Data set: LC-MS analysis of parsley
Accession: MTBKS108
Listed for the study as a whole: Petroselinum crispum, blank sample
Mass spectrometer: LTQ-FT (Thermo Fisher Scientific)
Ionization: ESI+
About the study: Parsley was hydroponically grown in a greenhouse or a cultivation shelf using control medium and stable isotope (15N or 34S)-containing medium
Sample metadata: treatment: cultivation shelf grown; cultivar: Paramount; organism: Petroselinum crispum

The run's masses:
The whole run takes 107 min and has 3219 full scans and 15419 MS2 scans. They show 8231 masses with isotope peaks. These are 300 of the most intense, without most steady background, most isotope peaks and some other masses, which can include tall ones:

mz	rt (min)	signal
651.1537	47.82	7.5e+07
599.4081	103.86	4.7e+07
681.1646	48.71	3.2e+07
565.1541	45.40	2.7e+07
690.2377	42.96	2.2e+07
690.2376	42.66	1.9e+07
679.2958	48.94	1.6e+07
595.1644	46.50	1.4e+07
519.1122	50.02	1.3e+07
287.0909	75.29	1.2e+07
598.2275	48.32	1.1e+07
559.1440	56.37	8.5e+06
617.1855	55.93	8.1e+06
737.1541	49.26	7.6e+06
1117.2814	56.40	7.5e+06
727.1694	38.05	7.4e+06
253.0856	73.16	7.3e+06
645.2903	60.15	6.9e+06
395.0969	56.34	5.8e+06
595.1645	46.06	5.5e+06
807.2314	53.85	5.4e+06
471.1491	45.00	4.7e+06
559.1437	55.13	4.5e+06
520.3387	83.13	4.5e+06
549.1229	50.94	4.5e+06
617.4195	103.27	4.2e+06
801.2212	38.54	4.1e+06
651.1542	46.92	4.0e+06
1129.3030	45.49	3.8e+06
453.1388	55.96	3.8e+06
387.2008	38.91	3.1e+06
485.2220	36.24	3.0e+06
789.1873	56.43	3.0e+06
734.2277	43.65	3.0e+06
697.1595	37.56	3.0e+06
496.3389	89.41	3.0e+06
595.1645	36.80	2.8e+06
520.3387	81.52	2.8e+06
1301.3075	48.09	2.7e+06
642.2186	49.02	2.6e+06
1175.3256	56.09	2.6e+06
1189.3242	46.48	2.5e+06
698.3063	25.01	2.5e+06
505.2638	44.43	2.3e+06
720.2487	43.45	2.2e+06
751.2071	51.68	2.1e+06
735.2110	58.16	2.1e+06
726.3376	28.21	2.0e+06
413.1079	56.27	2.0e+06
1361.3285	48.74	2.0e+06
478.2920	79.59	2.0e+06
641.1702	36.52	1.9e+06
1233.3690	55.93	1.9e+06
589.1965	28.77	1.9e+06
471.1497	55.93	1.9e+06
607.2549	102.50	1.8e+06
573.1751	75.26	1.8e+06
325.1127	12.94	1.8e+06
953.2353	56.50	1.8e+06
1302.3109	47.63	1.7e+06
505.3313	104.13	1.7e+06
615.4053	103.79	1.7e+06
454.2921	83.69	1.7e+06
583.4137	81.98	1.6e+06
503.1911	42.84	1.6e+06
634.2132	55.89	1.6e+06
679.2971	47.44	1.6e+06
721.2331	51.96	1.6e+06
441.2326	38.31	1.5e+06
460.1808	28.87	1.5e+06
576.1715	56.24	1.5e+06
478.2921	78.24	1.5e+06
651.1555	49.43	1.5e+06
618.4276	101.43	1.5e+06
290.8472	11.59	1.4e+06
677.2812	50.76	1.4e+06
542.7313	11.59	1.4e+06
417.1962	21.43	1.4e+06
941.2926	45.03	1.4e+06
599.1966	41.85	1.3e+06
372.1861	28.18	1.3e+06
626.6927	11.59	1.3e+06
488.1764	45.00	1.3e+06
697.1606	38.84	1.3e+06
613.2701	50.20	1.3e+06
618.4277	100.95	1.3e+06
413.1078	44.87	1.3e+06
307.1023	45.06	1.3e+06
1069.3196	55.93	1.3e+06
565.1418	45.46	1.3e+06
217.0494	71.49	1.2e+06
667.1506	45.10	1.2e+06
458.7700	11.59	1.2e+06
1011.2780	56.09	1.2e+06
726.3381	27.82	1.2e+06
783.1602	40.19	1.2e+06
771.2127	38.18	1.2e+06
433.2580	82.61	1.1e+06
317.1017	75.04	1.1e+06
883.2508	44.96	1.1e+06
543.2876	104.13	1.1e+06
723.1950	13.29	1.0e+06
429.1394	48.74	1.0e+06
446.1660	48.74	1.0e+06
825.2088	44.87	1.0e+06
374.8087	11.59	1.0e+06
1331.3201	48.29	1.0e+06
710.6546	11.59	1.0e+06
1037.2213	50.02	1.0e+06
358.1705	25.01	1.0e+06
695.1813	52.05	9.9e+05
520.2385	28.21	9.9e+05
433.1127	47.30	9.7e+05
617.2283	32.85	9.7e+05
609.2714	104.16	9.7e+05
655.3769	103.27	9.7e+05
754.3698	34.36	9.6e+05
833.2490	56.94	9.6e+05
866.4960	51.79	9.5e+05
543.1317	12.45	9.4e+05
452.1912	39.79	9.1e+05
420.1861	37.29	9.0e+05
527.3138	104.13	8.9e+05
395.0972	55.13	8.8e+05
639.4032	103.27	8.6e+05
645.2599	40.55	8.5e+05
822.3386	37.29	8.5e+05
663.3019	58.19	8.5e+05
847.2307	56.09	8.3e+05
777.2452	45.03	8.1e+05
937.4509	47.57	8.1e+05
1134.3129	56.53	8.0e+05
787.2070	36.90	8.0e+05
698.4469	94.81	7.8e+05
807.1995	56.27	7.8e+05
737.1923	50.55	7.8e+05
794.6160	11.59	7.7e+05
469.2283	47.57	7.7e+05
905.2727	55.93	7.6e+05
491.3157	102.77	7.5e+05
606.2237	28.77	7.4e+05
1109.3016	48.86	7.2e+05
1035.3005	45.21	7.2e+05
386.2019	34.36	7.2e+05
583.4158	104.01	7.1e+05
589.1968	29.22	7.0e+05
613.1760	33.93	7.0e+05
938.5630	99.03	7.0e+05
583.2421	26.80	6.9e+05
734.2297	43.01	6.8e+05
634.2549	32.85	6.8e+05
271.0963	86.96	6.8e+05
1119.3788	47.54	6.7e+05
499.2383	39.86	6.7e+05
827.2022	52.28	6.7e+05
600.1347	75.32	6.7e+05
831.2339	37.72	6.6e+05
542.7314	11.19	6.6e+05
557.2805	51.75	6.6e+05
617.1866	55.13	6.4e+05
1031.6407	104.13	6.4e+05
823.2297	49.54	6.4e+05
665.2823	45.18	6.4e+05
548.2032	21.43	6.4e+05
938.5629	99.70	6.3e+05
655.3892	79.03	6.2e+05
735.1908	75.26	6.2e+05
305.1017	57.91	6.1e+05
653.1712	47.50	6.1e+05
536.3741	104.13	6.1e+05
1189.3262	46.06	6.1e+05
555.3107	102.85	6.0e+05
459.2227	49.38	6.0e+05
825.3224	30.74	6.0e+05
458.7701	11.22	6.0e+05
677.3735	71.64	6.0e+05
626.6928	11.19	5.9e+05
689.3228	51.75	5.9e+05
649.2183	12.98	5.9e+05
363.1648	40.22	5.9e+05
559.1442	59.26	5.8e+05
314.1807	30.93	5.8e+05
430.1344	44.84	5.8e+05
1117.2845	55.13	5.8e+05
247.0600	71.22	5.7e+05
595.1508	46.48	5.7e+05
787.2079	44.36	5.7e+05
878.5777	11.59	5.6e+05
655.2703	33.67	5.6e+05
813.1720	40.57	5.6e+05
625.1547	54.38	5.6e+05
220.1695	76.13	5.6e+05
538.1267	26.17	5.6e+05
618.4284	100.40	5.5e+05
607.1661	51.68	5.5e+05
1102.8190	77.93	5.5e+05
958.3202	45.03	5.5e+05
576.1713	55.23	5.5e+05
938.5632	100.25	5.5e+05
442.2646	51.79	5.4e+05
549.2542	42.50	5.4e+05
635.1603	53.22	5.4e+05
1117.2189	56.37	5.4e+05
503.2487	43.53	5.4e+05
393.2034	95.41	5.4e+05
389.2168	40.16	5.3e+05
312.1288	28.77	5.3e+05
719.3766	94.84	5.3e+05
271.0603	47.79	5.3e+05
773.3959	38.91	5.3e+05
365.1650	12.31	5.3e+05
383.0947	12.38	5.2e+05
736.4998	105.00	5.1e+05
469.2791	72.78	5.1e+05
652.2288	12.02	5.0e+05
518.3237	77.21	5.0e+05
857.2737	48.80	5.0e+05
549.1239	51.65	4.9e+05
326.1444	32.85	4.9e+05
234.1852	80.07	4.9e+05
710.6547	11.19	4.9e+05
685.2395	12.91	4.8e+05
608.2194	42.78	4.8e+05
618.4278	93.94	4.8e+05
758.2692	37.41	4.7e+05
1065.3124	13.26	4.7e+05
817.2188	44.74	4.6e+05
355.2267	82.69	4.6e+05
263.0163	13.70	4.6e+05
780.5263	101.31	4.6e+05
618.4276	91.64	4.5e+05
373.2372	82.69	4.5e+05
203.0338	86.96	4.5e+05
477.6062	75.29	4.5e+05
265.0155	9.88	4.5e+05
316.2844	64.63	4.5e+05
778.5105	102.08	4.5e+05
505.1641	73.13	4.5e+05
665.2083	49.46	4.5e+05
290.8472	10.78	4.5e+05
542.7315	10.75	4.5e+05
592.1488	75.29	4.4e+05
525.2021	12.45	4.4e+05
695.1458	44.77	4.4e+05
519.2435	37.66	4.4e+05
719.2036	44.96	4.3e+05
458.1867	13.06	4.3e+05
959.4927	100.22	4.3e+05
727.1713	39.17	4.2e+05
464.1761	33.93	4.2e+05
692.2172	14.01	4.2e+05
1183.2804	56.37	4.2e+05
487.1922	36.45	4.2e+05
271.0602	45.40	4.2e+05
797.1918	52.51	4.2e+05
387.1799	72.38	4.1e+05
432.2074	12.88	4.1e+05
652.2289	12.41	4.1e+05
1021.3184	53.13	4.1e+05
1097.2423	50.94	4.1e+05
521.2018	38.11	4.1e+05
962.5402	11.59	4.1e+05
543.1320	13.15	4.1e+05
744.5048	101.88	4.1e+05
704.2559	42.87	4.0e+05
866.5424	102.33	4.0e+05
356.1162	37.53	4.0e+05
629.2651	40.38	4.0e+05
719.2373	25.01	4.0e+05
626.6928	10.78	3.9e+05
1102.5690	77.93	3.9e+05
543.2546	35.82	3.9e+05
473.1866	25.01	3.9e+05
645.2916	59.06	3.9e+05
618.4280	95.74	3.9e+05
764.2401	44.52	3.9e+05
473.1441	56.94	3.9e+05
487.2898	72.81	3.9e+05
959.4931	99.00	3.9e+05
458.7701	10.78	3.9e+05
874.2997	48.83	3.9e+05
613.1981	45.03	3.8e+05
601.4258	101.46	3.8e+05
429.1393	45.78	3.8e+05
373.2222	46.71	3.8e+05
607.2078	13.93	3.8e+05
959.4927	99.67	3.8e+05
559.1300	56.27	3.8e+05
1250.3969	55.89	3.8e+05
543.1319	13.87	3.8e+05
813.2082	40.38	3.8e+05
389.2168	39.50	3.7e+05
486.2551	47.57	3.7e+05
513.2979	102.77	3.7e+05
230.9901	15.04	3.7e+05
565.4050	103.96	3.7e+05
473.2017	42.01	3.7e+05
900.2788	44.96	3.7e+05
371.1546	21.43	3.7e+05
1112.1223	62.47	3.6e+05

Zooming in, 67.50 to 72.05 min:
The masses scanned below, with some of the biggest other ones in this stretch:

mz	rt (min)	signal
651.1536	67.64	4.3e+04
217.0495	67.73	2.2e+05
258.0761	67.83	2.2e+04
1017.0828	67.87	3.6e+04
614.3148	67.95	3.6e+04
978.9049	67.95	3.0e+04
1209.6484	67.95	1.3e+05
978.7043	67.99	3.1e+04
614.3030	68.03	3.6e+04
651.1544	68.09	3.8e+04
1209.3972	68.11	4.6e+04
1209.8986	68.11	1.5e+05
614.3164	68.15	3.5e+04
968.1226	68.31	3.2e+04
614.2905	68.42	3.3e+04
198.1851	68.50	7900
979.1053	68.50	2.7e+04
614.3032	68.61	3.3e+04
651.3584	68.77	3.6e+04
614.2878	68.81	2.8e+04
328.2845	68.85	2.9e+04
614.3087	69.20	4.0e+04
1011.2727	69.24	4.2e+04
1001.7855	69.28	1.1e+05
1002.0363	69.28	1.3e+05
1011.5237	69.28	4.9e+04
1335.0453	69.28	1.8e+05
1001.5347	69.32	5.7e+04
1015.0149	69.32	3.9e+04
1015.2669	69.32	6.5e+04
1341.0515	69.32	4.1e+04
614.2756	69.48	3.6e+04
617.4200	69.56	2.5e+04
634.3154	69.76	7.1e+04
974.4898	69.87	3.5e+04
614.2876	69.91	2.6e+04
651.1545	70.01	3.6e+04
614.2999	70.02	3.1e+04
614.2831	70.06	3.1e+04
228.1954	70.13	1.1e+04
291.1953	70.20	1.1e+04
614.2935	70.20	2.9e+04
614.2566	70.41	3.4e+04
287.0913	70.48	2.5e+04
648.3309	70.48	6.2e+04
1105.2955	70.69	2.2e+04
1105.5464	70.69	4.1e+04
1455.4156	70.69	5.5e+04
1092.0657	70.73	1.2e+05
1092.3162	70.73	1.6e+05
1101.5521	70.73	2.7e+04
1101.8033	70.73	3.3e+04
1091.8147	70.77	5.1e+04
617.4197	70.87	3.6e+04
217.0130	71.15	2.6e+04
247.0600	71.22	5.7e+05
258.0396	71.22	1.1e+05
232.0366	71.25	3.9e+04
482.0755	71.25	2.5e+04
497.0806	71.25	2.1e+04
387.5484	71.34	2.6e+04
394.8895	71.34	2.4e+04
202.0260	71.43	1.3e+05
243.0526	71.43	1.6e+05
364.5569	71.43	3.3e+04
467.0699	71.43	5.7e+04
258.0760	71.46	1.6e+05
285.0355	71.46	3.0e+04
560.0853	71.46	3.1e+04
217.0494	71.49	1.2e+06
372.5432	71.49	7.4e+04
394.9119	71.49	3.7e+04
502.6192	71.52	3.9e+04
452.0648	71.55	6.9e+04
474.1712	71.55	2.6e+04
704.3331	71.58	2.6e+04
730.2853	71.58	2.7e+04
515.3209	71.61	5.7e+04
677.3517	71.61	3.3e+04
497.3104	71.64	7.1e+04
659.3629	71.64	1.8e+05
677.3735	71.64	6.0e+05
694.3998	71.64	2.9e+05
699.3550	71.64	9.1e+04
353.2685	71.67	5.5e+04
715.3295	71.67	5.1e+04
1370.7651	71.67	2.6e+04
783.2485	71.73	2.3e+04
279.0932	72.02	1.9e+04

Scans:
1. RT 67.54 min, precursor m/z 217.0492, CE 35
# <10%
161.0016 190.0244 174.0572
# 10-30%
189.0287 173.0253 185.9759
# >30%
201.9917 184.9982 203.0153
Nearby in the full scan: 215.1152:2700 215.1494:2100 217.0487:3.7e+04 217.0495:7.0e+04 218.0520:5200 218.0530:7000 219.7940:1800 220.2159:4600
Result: Ion formula C12H9O4+; adduct and structure open. A better scan would help confirm this. Much of the strong signal is not assigned to this ion.

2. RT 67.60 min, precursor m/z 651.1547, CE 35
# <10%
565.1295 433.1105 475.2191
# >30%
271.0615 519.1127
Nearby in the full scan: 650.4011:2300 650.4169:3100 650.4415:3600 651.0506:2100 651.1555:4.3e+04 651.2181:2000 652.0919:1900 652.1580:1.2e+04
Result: Ion formula probably C29H31O17+. The call may need more than this one scan.

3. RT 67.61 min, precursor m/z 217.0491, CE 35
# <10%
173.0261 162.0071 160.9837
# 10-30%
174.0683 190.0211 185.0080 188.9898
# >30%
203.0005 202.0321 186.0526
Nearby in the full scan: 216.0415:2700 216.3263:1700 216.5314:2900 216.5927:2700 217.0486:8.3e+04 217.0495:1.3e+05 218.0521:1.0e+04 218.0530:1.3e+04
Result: Ion formula C12H9O4+; adduct and structure open. A better scan would help confirm this. Much of the strong signal is not assigned to this ion.

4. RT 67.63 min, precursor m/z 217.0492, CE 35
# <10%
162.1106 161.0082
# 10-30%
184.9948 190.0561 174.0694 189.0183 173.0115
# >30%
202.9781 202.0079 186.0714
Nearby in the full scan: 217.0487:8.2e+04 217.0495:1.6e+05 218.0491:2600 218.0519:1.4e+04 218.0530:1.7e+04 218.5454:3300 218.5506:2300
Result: Ion formula C12H9O4+; adduct and structure open. A better scan would help confirm this. Much of the strong signal is not assigned to this ion.

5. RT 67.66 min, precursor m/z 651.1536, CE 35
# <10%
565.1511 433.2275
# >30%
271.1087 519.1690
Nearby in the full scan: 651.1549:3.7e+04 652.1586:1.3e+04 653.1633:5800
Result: Ion formula C29H31O17+; adduct and structure open. A better scan would help confirm this. Much of the strong signal is not assigned to this ion.

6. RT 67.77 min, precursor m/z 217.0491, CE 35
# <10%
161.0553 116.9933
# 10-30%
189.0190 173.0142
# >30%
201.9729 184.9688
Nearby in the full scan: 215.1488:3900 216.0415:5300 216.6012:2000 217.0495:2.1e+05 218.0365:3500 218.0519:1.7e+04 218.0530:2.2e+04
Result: Ion formula C12H9O4+; adduct and structure open. A better scan would help confirm this. Much of the strong signal is not assigned to this ion.

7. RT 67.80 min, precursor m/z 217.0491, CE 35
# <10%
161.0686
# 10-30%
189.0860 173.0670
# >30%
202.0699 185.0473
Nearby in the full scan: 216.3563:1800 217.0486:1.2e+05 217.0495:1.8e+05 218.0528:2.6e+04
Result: Ion formula C12H9O4+; adduct and structure open. A better scan would help confirm this. Much of the strong signal is not assigned to this ion.

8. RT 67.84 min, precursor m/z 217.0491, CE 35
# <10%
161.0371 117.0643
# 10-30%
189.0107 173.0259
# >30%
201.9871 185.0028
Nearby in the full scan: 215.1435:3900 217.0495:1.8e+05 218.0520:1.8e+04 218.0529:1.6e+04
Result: Ion formula C12H9O4+; adduct and structure open. A better scan would help confirm this. Much of the strong signal is not assigned to this ion.

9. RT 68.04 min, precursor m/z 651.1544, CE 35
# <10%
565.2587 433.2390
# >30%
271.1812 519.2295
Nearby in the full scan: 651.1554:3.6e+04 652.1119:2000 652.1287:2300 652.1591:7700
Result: Ion formula C29H31O17+; adduct and structure open. A better scan would help confirm this. Much of the strong signal is not assigned to this ion.

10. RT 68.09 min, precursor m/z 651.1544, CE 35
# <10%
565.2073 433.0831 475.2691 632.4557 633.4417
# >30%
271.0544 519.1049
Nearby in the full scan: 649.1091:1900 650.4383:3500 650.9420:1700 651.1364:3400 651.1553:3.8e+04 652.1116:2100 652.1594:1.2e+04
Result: Ion formula probably C29H31O17+. Estimated probability 0.55.
Candidates for C29H30O17 [M+H]+, with the chance of each: 23% Malonylapiin, O=C(O)CC(=O)OCC1OC(Oc2cc(O)c3c(=O)cc(-c4ccc(O)cc4)oc3c2)C(OC2OCC(O)(CO)C2O)C(O)C1O | 77% none of these
Peak assignments: 433.0831: C13H21O16+

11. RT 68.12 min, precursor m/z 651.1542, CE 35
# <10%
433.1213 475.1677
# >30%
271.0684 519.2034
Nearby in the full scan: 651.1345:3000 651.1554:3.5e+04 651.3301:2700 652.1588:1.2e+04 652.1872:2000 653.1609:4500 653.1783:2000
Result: Ion formula C29H31O17+; adduct and structure open. A better scan would help confirm this.

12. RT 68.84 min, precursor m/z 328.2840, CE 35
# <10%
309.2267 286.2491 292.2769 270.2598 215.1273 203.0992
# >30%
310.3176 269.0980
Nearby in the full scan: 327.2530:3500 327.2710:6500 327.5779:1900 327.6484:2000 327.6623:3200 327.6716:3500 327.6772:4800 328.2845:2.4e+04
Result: Ion formula probably C19H38NO3+. A better scan would help confirm this. Much of the strong signal is not assigned to this ion.

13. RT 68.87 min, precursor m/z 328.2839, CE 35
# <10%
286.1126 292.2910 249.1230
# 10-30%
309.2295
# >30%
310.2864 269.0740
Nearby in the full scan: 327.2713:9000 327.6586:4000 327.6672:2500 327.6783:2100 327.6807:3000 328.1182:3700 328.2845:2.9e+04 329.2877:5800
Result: Ion formula probably C19H38NO3+. A better scan would help confirm this. Much of the strong signal is not assigned to this ion.

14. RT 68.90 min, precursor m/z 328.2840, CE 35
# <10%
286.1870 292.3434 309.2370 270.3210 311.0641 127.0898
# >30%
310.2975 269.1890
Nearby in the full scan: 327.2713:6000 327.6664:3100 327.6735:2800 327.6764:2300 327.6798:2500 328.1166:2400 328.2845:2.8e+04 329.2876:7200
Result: Ion formula probably C19H38NO3+. A better scan would help confirm this. Much of the strong signal is not assigned to this ion.

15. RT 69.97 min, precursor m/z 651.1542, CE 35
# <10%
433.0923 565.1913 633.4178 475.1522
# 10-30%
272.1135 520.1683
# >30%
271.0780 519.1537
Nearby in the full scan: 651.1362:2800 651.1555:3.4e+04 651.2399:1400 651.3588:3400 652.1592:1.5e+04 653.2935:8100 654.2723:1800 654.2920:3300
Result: Ranked ion formulas (unconfirmed): C37H26F3N2O4S+ 0.32; C40H25F2N2O3S+ 0.31.

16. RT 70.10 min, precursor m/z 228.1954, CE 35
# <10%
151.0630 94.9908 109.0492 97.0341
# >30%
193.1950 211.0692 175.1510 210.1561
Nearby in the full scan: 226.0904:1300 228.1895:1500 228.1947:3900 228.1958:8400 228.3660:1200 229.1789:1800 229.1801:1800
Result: Ion formula probably C13H26NO2+. A better scan would help confirm this. Much of the strong signal is not assigned to this ion.

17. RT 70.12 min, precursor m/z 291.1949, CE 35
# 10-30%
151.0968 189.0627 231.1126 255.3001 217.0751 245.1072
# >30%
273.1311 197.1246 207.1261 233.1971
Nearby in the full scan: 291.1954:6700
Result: Ion formula C18H27O3+; adduct and structure open. A better scan would help confirm this. Much of the strong signal is not assigned to this ion.

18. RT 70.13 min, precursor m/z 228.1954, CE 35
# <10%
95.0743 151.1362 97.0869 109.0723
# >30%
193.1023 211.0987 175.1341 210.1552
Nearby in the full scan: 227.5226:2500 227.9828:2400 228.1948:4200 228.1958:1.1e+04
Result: Ion formula probably C13H26NO2+. A better scan would help confirm this. Much of the strong signal is not assigned to this ion.

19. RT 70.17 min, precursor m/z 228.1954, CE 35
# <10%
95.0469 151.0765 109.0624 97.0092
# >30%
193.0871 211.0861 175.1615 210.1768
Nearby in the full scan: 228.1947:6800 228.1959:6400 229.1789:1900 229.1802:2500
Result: Ion formula probably C13H26NO2+. Much of the strong signal is not assigned to this ion.

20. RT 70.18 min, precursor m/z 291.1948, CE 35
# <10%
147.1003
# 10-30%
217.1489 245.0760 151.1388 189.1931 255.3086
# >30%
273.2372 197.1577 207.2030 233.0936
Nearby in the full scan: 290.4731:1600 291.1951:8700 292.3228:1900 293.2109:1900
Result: Ion formula C18H27O3+; adduct and structure open. A better scan would help confirm this. Much of the strong signal is not assigned to this ion.

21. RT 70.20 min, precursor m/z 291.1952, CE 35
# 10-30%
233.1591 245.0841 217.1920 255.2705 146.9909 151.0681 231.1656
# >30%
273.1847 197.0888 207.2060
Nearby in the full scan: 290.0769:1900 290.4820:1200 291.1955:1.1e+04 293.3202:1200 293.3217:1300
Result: Ion formula C18H27O3+; adduct and structure open. Much of the strong signal is not assigned to this ion.

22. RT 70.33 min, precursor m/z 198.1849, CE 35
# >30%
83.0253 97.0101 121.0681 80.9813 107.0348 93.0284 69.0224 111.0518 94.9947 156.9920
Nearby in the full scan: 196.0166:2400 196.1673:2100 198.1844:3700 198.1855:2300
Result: No confident match or formula.

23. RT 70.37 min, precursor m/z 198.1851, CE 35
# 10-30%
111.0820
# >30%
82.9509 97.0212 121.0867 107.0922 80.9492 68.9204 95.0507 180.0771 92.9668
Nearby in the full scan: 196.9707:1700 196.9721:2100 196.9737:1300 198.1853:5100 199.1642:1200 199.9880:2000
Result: Ion formula probably C12H24NO+. Much of the strong signal is not assigned to this ion.

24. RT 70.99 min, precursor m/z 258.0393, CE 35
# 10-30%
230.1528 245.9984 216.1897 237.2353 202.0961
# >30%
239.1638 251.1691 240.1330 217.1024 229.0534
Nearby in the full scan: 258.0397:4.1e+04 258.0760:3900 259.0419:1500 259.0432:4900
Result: No annotation.

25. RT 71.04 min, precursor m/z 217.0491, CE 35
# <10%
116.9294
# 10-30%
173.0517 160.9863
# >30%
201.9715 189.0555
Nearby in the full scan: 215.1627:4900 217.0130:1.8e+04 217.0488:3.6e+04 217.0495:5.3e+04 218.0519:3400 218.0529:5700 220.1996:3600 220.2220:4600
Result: Neutral losses: CO to 189.0555. The spectrum may be mixed.

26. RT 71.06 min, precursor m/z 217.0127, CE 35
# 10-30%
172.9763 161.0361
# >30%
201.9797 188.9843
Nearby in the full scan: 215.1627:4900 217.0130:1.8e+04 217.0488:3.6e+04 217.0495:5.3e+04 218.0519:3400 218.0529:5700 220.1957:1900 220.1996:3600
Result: Likely inorganic or metal-containing ion. Estimated probability 0.65. The spectrum may be mixed.

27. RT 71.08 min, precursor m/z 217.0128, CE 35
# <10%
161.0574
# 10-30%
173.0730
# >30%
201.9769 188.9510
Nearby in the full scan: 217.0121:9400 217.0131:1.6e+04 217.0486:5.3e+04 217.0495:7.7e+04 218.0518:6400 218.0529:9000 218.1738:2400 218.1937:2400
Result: Likely inorganic or metal-containing ion. Estimated probability 0.65. The spectrum may be mixed.

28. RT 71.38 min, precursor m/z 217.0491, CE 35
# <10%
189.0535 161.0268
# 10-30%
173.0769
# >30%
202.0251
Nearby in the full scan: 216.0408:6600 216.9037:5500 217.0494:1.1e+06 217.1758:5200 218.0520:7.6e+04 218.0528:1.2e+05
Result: Ion formula probably C12H9O4+. A better scan would help confirm this. Estimated probability 0.80.
Candidates for C12H8O4 [M+H]+, with the chance of each: 32% Bergapten, COc1c2ccoc2cc2oc(=O)ccc12 | 7% methoxsalen, COc1c2occc2cc2ccc(=O)oc12 | 61% none of these
Peak assignments: 202.0251: C11H6O4+•

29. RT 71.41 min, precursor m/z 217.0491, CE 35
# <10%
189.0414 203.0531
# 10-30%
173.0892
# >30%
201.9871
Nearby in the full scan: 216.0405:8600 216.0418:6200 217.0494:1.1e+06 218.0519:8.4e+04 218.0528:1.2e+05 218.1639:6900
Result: Ion formula probably C12H9O4+. A better scan would help confirm this. Much of the strong signal is not assigned to this ion.

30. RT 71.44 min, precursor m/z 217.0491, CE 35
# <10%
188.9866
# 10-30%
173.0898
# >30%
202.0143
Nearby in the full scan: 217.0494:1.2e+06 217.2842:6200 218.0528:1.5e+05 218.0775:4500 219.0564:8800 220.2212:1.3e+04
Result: Ion formula probably C12H9O4+. A better scan would help confirm this. Much of the strong signal is not assigned to this ion.

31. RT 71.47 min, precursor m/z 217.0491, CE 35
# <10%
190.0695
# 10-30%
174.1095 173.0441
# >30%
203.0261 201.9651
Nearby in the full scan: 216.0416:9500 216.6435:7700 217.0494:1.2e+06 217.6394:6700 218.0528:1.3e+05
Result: Ion formula probably C12H9O4+. A better scan would help confirm this. Much of the strong signal is not assigned to this ion.

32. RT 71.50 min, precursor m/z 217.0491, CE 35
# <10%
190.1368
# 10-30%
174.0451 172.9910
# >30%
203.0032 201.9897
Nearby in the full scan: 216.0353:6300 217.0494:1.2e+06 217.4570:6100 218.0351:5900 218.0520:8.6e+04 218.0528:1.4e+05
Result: Ion formula probably C12H9O4+. A better scan would help confirm this. Much of the strong signal is not assigned to this ion.

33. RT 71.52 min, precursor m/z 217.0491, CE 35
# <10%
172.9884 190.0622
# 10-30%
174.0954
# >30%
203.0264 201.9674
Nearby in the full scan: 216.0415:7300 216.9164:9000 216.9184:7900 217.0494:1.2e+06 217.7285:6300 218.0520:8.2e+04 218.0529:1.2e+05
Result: Ion formula probably C12H9O4+. A better scan would help confirm this. Much of the strong signal is not assigned to this ion.

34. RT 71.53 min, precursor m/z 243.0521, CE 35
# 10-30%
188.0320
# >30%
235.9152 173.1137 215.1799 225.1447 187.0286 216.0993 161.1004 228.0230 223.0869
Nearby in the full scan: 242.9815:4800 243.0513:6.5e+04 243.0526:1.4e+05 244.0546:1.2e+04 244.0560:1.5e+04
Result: No annotation.

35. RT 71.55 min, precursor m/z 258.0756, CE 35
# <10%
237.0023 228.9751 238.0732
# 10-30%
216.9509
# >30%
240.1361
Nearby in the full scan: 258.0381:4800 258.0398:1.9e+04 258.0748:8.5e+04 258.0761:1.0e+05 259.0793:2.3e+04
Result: Ion formula probably C14H12NO4+. Another ion of the same compound would help confirm this. Much of the strong signal is not assigned to this ion. The spectrum may be mixed.

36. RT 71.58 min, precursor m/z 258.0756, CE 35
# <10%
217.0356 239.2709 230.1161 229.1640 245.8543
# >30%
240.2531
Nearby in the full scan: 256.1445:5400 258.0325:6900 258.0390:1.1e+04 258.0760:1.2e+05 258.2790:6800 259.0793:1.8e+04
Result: Ion formula probably C14H12NO4+. Another ion of the same compound would help confirm this. Much of the strong signal is not assigned to this ion.

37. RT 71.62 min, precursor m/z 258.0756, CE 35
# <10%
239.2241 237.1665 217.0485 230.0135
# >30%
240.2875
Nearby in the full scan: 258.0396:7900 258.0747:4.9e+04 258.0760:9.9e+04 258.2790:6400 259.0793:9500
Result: Ion formula probably C14H12NO4+. Another ion of the same compound would help confirm this. Much of the strong signal is not assigned to this ion.

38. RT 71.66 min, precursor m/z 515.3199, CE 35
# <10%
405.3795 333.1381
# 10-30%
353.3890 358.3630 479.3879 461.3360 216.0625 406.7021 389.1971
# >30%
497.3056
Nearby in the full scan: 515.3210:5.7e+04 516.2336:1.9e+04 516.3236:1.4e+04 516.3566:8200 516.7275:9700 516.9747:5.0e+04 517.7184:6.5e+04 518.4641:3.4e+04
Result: Ranked ion formulas (unconfirmed): C32H40FN4O+ 0.68. The first would be C32H39FN4O as [M+H]+.

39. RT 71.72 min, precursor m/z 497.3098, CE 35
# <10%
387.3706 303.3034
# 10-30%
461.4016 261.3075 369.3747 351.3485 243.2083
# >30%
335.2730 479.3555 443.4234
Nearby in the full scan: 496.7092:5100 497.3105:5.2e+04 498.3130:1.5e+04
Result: Unassigned.

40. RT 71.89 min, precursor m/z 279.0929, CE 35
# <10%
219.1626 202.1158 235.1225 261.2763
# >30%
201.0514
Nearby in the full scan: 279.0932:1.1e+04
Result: Tentatively Triphenylphosphine oxide, O=P(c1ccccc1)(c1ccccc1)c1ccccc1 (C18H15OP, [M+H]+). Much of the strong signal is not assigned to this ion.

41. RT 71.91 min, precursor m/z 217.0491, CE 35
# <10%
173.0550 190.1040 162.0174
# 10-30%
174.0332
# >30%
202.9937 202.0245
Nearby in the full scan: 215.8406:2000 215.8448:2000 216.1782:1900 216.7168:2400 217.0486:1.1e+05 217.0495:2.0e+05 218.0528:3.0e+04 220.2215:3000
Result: Ion formula probably C12H9O4+. The call may need more than this one scan. Much of the strong signal is not assigned to this ion.

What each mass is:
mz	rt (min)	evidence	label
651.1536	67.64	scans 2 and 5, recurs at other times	tentatively C29H31O17+ (perhaps background, or a peak's tail)
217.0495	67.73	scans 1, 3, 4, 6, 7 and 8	probably C12H9O4+ (the spectrum may be mixed)
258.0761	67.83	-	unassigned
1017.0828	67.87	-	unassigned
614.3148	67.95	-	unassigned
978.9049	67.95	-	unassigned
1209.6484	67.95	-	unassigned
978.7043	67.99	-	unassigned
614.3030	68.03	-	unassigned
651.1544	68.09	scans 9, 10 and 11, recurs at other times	probably C29H31O17+ (the spectrum may be mixed) (perhaps background, or a peak's tail)
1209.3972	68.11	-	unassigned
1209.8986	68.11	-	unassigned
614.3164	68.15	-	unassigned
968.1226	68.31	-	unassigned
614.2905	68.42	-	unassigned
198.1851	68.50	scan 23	tentatively C12H24NO+ (the spectrum may be mixed)
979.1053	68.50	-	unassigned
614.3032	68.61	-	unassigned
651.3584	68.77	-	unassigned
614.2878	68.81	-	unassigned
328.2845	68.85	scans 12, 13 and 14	tentatively C19H38NO3+ (the spectrum may be mixed)
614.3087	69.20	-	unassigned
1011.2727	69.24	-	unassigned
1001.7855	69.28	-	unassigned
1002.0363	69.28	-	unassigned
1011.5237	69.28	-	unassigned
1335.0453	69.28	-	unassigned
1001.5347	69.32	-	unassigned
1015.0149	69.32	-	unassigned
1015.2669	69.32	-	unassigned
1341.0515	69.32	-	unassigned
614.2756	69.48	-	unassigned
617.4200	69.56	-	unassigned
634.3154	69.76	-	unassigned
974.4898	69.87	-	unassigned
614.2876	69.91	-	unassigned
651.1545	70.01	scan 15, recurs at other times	unassigned (perhaps background, or a peak's tail)
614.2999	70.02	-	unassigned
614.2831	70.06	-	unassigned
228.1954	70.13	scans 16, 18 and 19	tentatively C13H26NO2+ (the spectrum may be mixed)
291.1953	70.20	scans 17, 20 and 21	probably C18H27O3+ (the spectrum may be mixed)
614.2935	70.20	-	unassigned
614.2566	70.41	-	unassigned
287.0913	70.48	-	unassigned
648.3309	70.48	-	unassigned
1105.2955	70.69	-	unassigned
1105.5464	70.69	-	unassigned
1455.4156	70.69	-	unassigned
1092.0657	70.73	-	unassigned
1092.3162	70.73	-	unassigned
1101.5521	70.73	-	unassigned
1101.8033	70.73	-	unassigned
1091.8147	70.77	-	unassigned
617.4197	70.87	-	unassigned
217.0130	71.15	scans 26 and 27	probably an inorganic or metal-containing ion
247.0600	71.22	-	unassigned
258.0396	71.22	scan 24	unassigned
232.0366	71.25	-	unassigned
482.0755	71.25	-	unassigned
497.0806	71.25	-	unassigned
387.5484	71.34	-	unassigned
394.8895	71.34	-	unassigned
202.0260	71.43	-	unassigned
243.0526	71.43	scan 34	unassigned
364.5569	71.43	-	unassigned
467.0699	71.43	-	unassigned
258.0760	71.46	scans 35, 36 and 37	tentatively C14H12NO4+ (the spectrum may be mixed)
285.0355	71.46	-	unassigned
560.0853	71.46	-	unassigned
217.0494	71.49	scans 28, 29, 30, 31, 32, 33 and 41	tentatively C12H9O4+
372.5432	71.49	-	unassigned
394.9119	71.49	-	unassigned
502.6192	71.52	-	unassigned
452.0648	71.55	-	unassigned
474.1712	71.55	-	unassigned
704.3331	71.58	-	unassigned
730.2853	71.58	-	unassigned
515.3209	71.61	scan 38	unassigned
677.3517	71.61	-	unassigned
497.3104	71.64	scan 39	unassigned
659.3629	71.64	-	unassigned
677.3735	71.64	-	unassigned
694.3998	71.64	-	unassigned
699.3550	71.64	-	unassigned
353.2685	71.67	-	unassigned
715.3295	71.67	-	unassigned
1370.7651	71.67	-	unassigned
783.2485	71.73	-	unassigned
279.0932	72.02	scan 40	tentatively Triphenylphosphine oxide, C18H15OP [M+H]+ (the spectrum may be mixed), usually a lab contaminant